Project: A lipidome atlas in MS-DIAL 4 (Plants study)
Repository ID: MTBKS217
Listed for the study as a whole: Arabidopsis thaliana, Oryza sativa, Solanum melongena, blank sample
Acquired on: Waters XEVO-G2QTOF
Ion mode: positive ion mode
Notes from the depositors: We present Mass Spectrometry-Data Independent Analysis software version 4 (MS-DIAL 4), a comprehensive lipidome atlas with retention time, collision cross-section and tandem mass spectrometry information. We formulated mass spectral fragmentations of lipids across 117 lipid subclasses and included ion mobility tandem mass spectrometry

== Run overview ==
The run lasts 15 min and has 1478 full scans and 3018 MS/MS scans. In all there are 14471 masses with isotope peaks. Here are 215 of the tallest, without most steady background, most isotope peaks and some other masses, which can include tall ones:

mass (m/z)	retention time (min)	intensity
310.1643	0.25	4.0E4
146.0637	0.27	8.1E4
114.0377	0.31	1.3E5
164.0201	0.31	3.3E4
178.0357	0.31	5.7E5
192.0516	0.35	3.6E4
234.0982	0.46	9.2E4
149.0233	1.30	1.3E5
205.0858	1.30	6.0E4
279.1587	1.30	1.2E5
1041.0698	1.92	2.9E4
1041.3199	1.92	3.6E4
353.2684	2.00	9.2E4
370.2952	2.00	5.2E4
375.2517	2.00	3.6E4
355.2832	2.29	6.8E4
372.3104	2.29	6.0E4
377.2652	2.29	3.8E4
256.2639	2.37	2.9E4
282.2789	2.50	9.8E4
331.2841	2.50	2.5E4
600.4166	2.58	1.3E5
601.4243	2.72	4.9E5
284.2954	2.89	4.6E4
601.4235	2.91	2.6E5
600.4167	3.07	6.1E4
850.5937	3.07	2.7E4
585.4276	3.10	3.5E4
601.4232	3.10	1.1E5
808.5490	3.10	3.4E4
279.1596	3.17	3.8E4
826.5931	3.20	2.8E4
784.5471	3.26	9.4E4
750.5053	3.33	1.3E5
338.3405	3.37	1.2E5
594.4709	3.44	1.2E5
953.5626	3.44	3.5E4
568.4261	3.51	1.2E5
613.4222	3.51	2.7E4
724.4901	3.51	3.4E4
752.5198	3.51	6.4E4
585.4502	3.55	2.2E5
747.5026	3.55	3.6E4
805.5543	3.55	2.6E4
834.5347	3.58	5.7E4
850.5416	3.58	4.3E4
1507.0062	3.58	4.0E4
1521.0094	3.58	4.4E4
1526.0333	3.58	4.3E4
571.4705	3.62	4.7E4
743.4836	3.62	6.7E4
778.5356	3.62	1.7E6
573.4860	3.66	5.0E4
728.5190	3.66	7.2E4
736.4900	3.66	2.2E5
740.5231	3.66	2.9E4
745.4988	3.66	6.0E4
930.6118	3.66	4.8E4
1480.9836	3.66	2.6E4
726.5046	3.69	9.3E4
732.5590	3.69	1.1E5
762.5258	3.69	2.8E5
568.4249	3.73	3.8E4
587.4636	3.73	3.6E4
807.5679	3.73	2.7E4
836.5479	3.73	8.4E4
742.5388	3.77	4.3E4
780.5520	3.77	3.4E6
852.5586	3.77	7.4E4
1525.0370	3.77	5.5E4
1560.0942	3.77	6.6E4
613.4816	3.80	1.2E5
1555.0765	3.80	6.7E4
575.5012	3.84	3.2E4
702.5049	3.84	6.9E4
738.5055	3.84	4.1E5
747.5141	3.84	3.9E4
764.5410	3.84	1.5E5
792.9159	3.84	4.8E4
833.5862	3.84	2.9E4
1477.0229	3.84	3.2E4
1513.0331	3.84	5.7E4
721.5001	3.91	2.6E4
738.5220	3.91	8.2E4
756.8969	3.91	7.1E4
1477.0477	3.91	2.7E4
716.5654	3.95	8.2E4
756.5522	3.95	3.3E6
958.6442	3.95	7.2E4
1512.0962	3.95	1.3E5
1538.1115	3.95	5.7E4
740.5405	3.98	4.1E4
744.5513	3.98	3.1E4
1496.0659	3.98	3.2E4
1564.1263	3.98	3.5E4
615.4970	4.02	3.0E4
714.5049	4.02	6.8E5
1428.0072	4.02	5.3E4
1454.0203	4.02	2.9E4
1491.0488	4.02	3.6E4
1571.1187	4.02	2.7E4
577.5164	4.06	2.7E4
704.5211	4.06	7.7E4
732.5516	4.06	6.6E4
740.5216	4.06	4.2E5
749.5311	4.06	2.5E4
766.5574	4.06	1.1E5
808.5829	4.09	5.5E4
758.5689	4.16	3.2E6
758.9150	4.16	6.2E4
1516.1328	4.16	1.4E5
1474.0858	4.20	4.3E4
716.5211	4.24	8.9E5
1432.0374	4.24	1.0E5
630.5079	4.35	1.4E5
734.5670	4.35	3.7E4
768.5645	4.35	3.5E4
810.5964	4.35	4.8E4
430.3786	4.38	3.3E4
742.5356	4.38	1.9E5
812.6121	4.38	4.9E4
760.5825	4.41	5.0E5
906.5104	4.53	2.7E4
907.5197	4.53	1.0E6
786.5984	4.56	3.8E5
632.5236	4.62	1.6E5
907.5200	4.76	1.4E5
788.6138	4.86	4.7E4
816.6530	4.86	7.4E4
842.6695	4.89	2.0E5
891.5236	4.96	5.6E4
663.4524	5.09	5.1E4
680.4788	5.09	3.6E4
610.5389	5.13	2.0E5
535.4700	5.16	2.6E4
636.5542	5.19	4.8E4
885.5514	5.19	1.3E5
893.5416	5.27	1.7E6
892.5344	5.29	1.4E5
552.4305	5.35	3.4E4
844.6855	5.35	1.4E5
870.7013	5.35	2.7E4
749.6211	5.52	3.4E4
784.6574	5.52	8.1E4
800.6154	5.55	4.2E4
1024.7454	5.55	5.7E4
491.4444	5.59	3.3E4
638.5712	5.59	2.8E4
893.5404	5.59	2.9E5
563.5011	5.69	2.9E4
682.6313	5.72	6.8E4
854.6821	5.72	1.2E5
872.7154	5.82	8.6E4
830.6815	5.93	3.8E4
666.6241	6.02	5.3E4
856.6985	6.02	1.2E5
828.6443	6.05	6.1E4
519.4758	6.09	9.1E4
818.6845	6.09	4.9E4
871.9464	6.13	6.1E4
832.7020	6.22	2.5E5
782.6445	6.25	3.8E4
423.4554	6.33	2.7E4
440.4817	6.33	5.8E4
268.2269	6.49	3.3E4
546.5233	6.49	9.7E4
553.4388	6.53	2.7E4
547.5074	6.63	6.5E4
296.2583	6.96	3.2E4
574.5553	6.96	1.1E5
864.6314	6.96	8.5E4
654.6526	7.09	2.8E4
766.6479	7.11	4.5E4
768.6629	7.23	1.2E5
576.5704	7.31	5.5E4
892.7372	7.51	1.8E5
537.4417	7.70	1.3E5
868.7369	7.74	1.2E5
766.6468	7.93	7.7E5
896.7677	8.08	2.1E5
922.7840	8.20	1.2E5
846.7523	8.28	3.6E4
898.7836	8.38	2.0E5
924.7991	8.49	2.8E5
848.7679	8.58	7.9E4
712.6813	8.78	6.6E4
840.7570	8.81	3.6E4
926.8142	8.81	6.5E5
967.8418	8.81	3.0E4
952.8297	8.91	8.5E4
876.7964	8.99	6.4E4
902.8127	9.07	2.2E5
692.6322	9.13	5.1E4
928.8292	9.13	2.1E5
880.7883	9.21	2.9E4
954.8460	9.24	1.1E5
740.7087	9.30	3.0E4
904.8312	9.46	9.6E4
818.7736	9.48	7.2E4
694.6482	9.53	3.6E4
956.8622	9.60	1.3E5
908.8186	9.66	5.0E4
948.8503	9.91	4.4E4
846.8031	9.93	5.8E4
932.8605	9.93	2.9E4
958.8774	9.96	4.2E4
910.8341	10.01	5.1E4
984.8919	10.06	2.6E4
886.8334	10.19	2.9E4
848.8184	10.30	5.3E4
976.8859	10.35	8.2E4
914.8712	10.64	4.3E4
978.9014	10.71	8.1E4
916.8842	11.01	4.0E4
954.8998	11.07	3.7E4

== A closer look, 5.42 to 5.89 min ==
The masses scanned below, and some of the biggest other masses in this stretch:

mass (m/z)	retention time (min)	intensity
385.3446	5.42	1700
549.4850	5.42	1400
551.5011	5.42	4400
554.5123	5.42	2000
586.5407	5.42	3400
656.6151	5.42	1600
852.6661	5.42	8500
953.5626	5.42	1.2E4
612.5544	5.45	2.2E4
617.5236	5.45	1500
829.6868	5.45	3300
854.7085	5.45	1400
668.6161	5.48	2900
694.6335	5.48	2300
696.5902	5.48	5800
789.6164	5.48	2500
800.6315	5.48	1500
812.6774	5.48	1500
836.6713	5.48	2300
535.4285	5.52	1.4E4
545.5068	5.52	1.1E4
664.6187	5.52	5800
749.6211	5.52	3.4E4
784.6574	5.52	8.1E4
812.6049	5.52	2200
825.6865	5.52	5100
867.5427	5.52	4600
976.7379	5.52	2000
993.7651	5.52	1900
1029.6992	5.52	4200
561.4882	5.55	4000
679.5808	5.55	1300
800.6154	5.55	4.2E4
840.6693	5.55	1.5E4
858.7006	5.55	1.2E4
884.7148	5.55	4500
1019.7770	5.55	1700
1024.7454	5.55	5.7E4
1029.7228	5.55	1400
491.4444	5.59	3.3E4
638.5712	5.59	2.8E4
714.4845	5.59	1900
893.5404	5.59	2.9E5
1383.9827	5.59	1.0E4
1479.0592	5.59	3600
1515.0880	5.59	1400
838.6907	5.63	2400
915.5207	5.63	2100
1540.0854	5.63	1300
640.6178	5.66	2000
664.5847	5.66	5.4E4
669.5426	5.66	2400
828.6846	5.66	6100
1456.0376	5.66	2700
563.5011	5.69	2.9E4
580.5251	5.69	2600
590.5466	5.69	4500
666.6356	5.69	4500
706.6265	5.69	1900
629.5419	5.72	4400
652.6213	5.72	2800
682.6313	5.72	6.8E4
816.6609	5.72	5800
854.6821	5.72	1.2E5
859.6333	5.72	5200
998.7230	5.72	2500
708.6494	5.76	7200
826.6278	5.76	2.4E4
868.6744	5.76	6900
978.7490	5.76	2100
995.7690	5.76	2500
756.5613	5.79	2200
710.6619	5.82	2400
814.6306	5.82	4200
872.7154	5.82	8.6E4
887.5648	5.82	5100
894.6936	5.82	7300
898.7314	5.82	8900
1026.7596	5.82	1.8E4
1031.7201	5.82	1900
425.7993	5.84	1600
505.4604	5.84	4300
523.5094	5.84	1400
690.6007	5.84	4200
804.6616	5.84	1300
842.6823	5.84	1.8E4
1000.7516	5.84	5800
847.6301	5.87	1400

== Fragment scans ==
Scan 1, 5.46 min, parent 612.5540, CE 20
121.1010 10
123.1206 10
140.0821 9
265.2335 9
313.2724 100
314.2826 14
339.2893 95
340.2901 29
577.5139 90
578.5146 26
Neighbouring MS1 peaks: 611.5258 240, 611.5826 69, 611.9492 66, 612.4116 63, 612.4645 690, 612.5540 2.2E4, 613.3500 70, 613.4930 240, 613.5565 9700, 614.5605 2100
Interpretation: The ion is C37H74NO5+. This scan alone may not settle the call.

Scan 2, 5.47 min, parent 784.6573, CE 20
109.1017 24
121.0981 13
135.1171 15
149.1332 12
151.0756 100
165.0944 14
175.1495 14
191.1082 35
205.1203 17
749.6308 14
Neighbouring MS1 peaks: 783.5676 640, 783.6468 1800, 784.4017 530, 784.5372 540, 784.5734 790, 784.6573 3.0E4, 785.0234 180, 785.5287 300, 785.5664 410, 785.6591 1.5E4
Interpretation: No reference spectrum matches. No formula scored well. Small ions: 149.1332 C11H17+, 109.1017 C8H13+.

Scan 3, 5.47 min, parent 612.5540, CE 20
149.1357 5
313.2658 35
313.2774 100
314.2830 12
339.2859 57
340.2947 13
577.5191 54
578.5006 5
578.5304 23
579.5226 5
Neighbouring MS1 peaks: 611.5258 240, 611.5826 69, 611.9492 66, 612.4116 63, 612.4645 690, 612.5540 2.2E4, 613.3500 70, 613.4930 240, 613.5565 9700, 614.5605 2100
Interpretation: The ion is C37H74NO5+. (p = 0.98) Likely class: Glycerolipids. This scan alone may not settle the call.

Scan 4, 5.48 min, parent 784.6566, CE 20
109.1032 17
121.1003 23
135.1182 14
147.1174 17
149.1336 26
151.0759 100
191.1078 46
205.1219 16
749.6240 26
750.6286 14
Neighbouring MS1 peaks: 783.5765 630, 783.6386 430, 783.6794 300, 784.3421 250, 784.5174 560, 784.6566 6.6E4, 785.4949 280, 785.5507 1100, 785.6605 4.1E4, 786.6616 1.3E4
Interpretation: Likely formula C53H82O3 ([M+NH4]+, ion C53H86NO3+). (p = 0.83)

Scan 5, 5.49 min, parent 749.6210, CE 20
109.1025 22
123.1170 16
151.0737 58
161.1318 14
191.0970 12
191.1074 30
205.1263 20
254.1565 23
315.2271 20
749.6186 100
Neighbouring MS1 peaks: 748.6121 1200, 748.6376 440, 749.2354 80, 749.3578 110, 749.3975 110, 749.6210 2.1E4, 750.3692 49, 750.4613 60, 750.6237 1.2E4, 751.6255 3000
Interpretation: Comes out with scan 4, and the two masses fit one molecule, C53H82O3, as [M+NH4]+ there and [M+H-H2O]+ here. Without that clue: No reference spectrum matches. No formula scored well. Small ions: 109.1025 C8H13+.

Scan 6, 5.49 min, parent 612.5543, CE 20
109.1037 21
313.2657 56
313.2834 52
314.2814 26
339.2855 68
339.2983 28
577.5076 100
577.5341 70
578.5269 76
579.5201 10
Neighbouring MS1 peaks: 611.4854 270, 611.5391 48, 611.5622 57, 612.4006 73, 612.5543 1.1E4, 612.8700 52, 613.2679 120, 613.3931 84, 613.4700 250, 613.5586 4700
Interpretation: Best ion formula, uncertain: C37H74NO5+. Much of the strong signal is not assigned to this ion.

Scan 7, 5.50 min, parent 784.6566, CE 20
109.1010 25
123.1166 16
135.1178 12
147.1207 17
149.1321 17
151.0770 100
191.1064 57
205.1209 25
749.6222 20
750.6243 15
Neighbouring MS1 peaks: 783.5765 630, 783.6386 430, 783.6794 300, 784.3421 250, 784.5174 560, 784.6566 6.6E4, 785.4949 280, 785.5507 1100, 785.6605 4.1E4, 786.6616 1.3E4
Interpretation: Likely formula C53H82O3 ([M+NH4]+, ion C53H86NO3+).

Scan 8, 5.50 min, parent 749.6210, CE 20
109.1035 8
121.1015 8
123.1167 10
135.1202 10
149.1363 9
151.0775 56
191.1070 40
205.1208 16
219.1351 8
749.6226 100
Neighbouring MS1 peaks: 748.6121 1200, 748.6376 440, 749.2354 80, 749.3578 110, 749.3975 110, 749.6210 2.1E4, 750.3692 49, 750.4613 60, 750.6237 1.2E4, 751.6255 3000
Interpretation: Comes out with scan 4, and together they fit one molecule, C53H82O3, as [M+NH4]+ there and [M+H-H2O]+ here. That would make the ion C53H81O2+.

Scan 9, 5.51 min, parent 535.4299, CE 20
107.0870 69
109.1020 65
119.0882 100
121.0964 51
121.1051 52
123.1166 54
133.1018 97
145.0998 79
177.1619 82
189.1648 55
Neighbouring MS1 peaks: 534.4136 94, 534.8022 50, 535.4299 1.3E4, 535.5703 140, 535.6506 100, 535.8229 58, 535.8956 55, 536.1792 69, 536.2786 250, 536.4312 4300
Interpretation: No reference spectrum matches. No formula scored well. Small ions: 133.1018 C10H13+, 109.1020 C8H13+.

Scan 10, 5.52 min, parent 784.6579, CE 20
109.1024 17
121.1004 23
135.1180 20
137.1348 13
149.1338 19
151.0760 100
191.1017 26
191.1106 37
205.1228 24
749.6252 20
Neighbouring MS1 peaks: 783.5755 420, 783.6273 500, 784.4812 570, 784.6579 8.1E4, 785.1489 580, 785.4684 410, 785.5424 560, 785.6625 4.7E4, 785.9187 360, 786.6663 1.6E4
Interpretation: Likely formula C53H82O3 ([M+NH4]+, ion C53H86NO3+). (p = 0.83)

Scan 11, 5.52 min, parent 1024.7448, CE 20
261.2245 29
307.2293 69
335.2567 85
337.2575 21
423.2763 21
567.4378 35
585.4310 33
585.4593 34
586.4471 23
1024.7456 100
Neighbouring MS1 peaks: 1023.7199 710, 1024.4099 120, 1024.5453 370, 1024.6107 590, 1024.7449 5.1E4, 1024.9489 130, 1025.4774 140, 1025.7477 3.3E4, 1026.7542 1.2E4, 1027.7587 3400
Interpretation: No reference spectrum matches. No formula scored well.

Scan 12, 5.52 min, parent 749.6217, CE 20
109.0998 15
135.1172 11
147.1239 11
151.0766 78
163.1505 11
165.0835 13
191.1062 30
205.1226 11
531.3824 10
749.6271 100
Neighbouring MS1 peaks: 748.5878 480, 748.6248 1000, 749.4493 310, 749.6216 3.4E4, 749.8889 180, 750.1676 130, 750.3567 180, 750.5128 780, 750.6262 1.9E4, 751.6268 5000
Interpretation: Appears at about the same time as scan 4, and together they fit one molecule, C53H82O3, as [M+NH4]+ there and [M+H-H2O]+ here. The ion is then C53H81O2+.
Chance of each structure for C53H80O2 [M+H]+:
  Plastoquinone, CC(C)=CCCC(C)=CCCC(C)=CCCC(C)=CCCC(C)=CCCC(C)=CCCC(C)=CCCC(C)=CCCC(C)=CCC1=CC(=O)C(C)=C(C)C1=O: 39%
  CC(C)=CCCC(C)=CCCC(C)=CCCC(C)=CCCC(C)=CCCC=C(C)CCC(C)=CCCC(C)=CCCC(C)=CCC1=CC(=O)C(C)=C(C)C1=O: 9%
  CC(C)=CCCC(C)=CCCC(C)=CCCC(C)=CCCC(C)=CCCC(C)=CCCC(C)=CCCC(C)=CCCC(C)=CCCC1=CC(=O)C=C(C)C1=O: 4%
  not listed: 48%

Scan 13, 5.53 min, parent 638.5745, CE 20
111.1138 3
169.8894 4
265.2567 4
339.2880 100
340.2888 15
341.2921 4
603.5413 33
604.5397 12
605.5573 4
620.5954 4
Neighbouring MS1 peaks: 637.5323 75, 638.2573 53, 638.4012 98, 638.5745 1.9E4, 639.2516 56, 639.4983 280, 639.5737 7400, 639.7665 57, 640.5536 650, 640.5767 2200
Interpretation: The ion is C39H76NO5+. This scan alone may not settle the call.

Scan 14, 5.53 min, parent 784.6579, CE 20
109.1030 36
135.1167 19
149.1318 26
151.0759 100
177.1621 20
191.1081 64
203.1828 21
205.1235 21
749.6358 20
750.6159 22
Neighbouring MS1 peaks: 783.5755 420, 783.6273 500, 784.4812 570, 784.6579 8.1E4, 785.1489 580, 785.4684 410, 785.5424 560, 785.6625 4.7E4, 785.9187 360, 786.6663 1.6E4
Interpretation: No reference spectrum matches. No formula scored well.

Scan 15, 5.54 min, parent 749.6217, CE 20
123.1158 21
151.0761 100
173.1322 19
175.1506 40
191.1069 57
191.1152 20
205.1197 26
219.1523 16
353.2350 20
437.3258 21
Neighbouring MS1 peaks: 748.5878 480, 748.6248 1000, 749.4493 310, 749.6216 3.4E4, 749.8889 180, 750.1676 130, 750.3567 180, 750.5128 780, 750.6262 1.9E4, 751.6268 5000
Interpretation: Appears at about the same time as scan 4, and together they fit one molecule, C53H82O3, as [M+NH4]+ there and [M+H-H2O]+ here. That would make the ion C53H81O2+.

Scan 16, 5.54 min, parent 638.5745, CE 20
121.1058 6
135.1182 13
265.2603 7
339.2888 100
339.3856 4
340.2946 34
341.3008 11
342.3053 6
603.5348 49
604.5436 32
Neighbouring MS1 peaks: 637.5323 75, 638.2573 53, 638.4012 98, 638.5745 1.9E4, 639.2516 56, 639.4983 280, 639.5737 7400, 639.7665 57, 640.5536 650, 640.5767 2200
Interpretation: Best ion formula, uncertain: C39H76NO5+.

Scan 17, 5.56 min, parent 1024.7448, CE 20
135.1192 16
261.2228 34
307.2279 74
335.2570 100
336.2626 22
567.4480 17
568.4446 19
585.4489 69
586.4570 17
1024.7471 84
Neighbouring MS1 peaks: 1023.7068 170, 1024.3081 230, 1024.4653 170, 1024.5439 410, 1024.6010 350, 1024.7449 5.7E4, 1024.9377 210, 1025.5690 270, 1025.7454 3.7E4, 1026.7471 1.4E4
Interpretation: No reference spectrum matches. No formula scored well.

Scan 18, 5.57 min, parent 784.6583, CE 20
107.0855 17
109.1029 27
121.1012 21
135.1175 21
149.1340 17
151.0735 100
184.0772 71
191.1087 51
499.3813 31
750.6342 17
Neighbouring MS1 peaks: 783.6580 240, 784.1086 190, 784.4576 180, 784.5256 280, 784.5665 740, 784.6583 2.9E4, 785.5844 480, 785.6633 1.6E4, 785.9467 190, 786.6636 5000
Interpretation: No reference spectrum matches. No formula scored well. Small ions: 149.1340 C11H17+, 107.0855 C8H11+.

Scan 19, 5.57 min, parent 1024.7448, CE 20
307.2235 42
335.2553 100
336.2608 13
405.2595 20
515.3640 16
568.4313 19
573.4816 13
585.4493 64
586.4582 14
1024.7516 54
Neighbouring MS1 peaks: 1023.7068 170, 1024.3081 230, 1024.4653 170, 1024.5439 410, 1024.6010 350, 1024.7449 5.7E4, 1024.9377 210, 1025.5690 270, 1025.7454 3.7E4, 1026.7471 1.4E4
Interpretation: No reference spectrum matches. No formula scored well.

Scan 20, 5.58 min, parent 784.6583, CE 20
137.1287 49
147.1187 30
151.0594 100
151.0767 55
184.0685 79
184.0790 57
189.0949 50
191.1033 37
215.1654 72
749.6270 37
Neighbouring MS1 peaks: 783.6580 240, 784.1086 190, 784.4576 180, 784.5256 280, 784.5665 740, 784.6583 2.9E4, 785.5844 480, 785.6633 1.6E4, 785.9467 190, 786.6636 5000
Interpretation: Best ion formula, uncertain: C53H86NO3+. This scan alone may not settle the call. Much of the strong signal is not assigned to this ion.

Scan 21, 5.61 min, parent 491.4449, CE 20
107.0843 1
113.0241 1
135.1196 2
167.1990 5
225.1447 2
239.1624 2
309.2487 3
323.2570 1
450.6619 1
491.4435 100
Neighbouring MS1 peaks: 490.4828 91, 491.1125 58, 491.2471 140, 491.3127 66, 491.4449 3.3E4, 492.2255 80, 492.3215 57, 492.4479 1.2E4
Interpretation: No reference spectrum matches. No formula scored well. Small ions: 113.0241 C5H5O3+.

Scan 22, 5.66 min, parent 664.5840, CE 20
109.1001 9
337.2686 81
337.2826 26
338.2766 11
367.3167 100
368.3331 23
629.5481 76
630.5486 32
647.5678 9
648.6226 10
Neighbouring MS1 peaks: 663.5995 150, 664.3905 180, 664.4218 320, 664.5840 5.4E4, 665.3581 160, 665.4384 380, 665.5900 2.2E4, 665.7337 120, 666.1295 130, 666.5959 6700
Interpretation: The ion is C41H78NO5+. This scan alone may not settle the call. Much of the strong signal is not assigned to this ion.

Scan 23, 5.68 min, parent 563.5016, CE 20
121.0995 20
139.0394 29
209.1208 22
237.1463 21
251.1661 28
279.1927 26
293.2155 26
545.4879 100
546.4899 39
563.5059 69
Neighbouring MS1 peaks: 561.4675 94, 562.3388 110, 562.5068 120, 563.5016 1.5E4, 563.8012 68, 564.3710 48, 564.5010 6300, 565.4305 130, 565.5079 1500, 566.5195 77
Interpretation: Best ion formula, uncertain: C36H67O4+. This scan alone may not settle the call.

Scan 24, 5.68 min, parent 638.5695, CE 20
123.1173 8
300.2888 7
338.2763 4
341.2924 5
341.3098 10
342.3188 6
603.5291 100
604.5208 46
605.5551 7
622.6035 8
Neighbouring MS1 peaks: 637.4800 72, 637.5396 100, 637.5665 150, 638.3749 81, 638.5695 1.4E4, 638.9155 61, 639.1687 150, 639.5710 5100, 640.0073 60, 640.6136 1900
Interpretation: The ion is C39H76NO5+. This scan alone may not settle the call.

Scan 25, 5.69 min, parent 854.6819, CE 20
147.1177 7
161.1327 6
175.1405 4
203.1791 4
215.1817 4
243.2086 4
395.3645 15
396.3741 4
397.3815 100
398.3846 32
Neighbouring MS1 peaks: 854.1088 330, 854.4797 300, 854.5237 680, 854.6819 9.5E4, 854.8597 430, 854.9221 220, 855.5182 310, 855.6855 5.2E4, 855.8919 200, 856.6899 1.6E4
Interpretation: Likely formula C53H88O7 ([M+NH4]+, ion C53H92NO7+). This scan alone may not settle the call. (p = 0.75)

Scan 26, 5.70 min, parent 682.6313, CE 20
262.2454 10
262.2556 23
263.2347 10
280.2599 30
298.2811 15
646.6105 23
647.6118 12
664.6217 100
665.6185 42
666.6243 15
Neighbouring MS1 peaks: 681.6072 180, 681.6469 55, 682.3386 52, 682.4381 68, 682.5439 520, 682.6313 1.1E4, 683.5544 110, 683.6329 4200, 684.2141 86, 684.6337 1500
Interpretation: The ion is C42H84NO5+. This scan alone may not settle the call.

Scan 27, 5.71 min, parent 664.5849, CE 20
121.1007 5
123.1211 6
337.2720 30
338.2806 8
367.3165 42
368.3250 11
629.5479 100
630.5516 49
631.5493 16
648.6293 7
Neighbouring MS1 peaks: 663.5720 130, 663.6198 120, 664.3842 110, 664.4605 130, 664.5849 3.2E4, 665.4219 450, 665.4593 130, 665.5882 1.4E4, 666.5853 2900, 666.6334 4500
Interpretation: The ion is C41H78NO5+. This scan alone may not settle the call.

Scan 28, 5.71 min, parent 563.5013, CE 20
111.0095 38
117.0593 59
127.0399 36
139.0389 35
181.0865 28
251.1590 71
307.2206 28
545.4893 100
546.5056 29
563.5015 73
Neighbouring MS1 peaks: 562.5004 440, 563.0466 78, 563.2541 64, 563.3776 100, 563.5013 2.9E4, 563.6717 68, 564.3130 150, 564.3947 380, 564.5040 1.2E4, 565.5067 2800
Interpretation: Best ion formula, uncertain: C36H67O4+. This scan alone may not settle the call.

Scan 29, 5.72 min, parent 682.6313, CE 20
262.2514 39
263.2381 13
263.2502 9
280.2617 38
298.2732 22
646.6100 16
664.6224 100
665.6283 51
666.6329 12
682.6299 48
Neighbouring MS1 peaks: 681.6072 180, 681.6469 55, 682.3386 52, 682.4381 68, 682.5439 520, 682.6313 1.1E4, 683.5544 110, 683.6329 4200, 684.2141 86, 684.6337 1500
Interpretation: The ion is C42H84NO5+. This scan alone may not settle the call.

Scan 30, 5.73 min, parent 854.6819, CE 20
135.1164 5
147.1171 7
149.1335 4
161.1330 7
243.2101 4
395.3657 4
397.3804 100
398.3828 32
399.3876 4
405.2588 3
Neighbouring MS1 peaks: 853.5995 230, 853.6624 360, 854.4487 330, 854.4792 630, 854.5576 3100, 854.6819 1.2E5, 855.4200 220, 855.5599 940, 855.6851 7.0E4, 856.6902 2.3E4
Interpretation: The ion is C53H92NO7+. This scan alone may not settle the call.

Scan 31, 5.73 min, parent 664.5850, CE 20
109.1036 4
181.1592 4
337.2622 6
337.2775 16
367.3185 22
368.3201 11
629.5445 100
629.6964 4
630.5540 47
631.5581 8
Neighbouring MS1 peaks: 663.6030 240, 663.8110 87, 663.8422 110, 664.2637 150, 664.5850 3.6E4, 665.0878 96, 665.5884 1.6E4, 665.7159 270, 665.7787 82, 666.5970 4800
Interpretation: The ion is C41H78NO5+. This scan alone may not settle the call.

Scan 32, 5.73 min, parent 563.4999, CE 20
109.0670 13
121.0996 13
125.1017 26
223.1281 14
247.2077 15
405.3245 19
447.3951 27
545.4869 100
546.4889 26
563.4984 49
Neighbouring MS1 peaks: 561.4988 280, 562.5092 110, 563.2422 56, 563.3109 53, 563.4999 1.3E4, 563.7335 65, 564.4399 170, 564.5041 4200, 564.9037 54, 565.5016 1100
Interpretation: Best ion formula, uncertain: C36H67O4+. This scan alone may not settle the call.

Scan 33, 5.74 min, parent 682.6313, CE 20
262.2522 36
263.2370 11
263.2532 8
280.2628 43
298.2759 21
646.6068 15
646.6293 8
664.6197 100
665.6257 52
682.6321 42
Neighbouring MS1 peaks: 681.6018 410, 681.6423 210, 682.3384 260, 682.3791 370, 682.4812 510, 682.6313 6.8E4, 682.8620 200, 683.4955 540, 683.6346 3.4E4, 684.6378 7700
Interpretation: The ion is C42H84NO5+. This scan alone may not settle the call.

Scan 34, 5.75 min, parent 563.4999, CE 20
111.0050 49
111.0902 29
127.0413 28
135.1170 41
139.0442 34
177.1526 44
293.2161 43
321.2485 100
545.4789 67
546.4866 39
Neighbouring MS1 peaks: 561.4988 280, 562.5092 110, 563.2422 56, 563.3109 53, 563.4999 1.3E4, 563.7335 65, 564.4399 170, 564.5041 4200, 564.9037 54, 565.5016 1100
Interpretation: Best ion formula, uncertain: C36H67O4+. This scan alone may not settle the call. Much of the strong signal is not assigned to this ion.

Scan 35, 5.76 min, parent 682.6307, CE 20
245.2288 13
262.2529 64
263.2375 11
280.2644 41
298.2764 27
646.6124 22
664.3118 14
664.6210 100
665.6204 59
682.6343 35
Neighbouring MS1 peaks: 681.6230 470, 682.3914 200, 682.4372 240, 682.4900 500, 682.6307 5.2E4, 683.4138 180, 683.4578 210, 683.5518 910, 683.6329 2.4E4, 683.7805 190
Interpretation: Best ion formula, uncertain: C42H84NO5+. This scan alone may not settle the call.

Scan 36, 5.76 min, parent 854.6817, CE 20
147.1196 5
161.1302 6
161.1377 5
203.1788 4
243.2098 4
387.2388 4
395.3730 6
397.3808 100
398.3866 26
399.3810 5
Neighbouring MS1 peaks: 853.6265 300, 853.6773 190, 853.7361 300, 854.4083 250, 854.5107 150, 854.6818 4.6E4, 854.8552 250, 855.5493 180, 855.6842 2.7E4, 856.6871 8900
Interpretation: The ion is C53H92NO7+. This scan alone may not settle the call.

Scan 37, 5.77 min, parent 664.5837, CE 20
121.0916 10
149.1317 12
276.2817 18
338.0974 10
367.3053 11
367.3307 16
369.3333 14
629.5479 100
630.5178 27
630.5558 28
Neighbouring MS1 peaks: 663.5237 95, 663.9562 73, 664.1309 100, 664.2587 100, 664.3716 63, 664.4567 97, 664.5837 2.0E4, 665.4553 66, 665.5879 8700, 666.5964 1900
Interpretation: The ion is C41H78NO5+. This scan alone may not settle the call.

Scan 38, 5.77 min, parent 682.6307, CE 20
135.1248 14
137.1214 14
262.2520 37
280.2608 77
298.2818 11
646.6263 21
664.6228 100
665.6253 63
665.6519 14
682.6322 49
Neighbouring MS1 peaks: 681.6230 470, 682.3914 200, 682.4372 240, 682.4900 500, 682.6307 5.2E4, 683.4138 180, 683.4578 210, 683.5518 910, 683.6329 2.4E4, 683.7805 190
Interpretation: The ion is C42H84NO5+. This scan alone may not settle the call.

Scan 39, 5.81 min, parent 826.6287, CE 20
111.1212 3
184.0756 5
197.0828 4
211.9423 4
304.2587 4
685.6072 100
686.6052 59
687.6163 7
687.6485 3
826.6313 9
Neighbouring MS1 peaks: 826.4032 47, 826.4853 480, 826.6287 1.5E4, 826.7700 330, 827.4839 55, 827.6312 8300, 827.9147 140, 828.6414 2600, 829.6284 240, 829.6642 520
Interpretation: [M+H]+ of PE 42:3, C47H88NO8P. (p = 0.91)

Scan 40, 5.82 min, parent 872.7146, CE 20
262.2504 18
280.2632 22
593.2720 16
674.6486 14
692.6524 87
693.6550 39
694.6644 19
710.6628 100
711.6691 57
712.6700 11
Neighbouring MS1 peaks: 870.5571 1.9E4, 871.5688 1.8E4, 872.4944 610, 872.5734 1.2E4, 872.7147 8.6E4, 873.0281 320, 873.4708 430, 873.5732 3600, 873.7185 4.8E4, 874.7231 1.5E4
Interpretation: Likely formula C50H97NO10 ([M+H]+, ion C50H98NO10+). (p = 0.98) Likely class: Sphingolipids.

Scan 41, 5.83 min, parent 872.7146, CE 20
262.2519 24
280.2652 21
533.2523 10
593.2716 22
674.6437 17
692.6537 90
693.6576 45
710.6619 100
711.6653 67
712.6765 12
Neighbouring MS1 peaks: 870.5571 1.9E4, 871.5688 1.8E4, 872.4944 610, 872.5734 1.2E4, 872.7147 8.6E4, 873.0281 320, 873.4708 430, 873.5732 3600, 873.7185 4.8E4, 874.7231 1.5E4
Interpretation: Likely formula C50H97NO10 ([M+H]+, ion C50H98NO10+). (p = 0.98) Likely class: Sphingolipids.

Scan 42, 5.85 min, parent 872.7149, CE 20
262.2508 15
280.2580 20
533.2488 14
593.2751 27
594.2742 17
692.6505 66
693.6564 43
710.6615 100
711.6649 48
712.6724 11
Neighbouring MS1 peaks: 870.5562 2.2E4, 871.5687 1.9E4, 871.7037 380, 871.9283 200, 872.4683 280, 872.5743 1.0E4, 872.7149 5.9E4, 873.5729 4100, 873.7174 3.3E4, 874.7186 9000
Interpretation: The ion is C50H98NO10+. (p = 0.99) Likely class: Sphingolipids.

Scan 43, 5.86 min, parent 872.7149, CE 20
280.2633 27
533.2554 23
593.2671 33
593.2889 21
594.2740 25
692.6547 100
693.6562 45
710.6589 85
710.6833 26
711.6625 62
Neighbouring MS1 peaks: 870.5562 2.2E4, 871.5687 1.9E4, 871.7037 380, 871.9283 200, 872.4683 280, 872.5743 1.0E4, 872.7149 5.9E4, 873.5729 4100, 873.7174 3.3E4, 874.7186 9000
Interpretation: Likely formula C50H97NO10 ([M+H]+, ion C50H98NO10+). (p = 0.95) Likely class: Sphingolipids.

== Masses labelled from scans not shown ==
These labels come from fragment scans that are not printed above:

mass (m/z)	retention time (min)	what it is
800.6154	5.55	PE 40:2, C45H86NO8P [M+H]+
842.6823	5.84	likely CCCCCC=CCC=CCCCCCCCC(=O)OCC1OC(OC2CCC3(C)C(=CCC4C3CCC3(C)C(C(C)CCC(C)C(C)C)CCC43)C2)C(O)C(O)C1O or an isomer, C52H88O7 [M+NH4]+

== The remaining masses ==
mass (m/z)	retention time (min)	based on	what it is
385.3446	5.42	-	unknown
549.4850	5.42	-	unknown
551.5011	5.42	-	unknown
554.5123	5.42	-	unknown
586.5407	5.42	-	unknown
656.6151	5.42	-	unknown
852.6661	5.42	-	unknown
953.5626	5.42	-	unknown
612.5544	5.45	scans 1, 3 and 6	probably C37H74NO5+
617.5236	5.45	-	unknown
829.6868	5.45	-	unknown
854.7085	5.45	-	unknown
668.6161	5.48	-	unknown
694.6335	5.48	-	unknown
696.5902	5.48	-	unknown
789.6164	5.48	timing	probably [M+Na]+ of the molecule that gives 784.6574 (C53H82O3)
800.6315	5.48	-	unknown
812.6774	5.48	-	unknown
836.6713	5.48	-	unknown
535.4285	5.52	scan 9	unknown
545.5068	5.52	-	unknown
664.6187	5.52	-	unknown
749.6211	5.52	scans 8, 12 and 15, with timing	probably [M+H-H2O]+ of the molecule that gives 784.6574 (C53H82O3)
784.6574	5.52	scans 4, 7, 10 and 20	probably C53H82O3 [M+NH4]+
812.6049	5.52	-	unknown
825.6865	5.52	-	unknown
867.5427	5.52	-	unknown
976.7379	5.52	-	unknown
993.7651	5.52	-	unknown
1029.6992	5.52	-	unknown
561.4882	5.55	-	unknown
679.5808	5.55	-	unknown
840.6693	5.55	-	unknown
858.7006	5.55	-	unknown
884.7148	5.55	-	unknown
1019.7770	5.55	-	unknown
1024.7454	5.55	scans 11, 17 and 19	unknown
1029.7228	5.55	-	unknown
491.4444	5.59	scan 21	unknown
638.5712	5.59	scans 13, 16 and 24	probably C39H76NO5+
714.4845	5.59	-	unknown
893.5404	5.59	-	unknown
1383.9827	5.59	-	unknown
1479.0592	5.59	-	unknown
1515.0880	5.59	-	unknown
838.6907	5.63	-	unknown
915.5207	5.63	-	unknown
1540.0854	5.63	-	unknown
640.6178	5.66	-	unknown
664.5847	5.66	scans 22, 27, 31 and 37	probably C41H78NO5+ (the spectrum may be mixed)
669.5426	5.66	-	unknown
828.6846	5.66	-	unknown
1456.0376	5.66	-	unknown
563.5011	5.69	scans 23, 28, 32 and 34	tentatively C36H67O4+
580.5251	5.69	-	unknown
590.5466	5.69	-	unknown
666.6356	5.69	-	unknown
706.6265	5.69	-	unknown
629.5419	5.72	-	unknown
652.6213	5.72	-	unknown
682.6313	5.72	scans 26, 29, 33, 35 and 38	probably C42H84NO5+
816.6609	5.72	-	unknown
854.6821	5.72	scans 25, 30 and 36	probably C53H88O7 [M+NH4]+
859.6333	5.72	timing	probably [M+Na]+ of the molecule that gives 854.6821 (C53H88O7)
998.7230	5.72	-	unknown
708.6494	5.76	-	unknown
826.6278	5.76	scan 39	PE 42:3, C47H88NO8P [M+H]+
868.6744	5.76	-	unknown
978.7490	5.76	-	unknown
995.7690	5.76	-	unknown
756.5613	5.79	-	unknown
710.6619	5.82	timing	probably an in-source fragment of the molecule that gives 872.7154 (C50H97NO10)
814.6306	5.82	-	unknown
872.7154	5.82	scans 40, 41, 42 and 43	probably C50H97NO10 [M+H]+
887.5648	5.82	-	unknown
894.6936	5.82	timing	probably [M+Na]+ of the molecule that gives 872.7154 (C50H97NO10)
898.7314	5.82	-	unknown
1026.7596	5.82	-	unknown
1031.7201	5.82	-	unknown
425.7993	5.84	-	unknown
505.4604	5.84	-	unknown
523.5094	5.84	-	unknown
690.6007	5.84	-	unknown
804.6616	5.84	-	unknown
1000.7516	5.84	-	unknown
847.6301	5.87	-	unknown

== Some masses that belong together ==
- At 5.52 min, 3 masses probably come from one molecule, C53H82O3: 784.6574 [M+NH4]+, 789.6164 [M+Na]+ and 749.6211 [M+H-H2O]+.
- At 5.72 min, 2 masses probably come from one molecule, C53H88O7: 854.6821 [M+NH4]+ and 859.6333 [M+Na]+.
- At 5.82 min, 3 masses probably come from one molecule, C50H97NO10: 872.7154 [M+H]+, 894.6936 [M+Na]+ and 710.6619 fragment.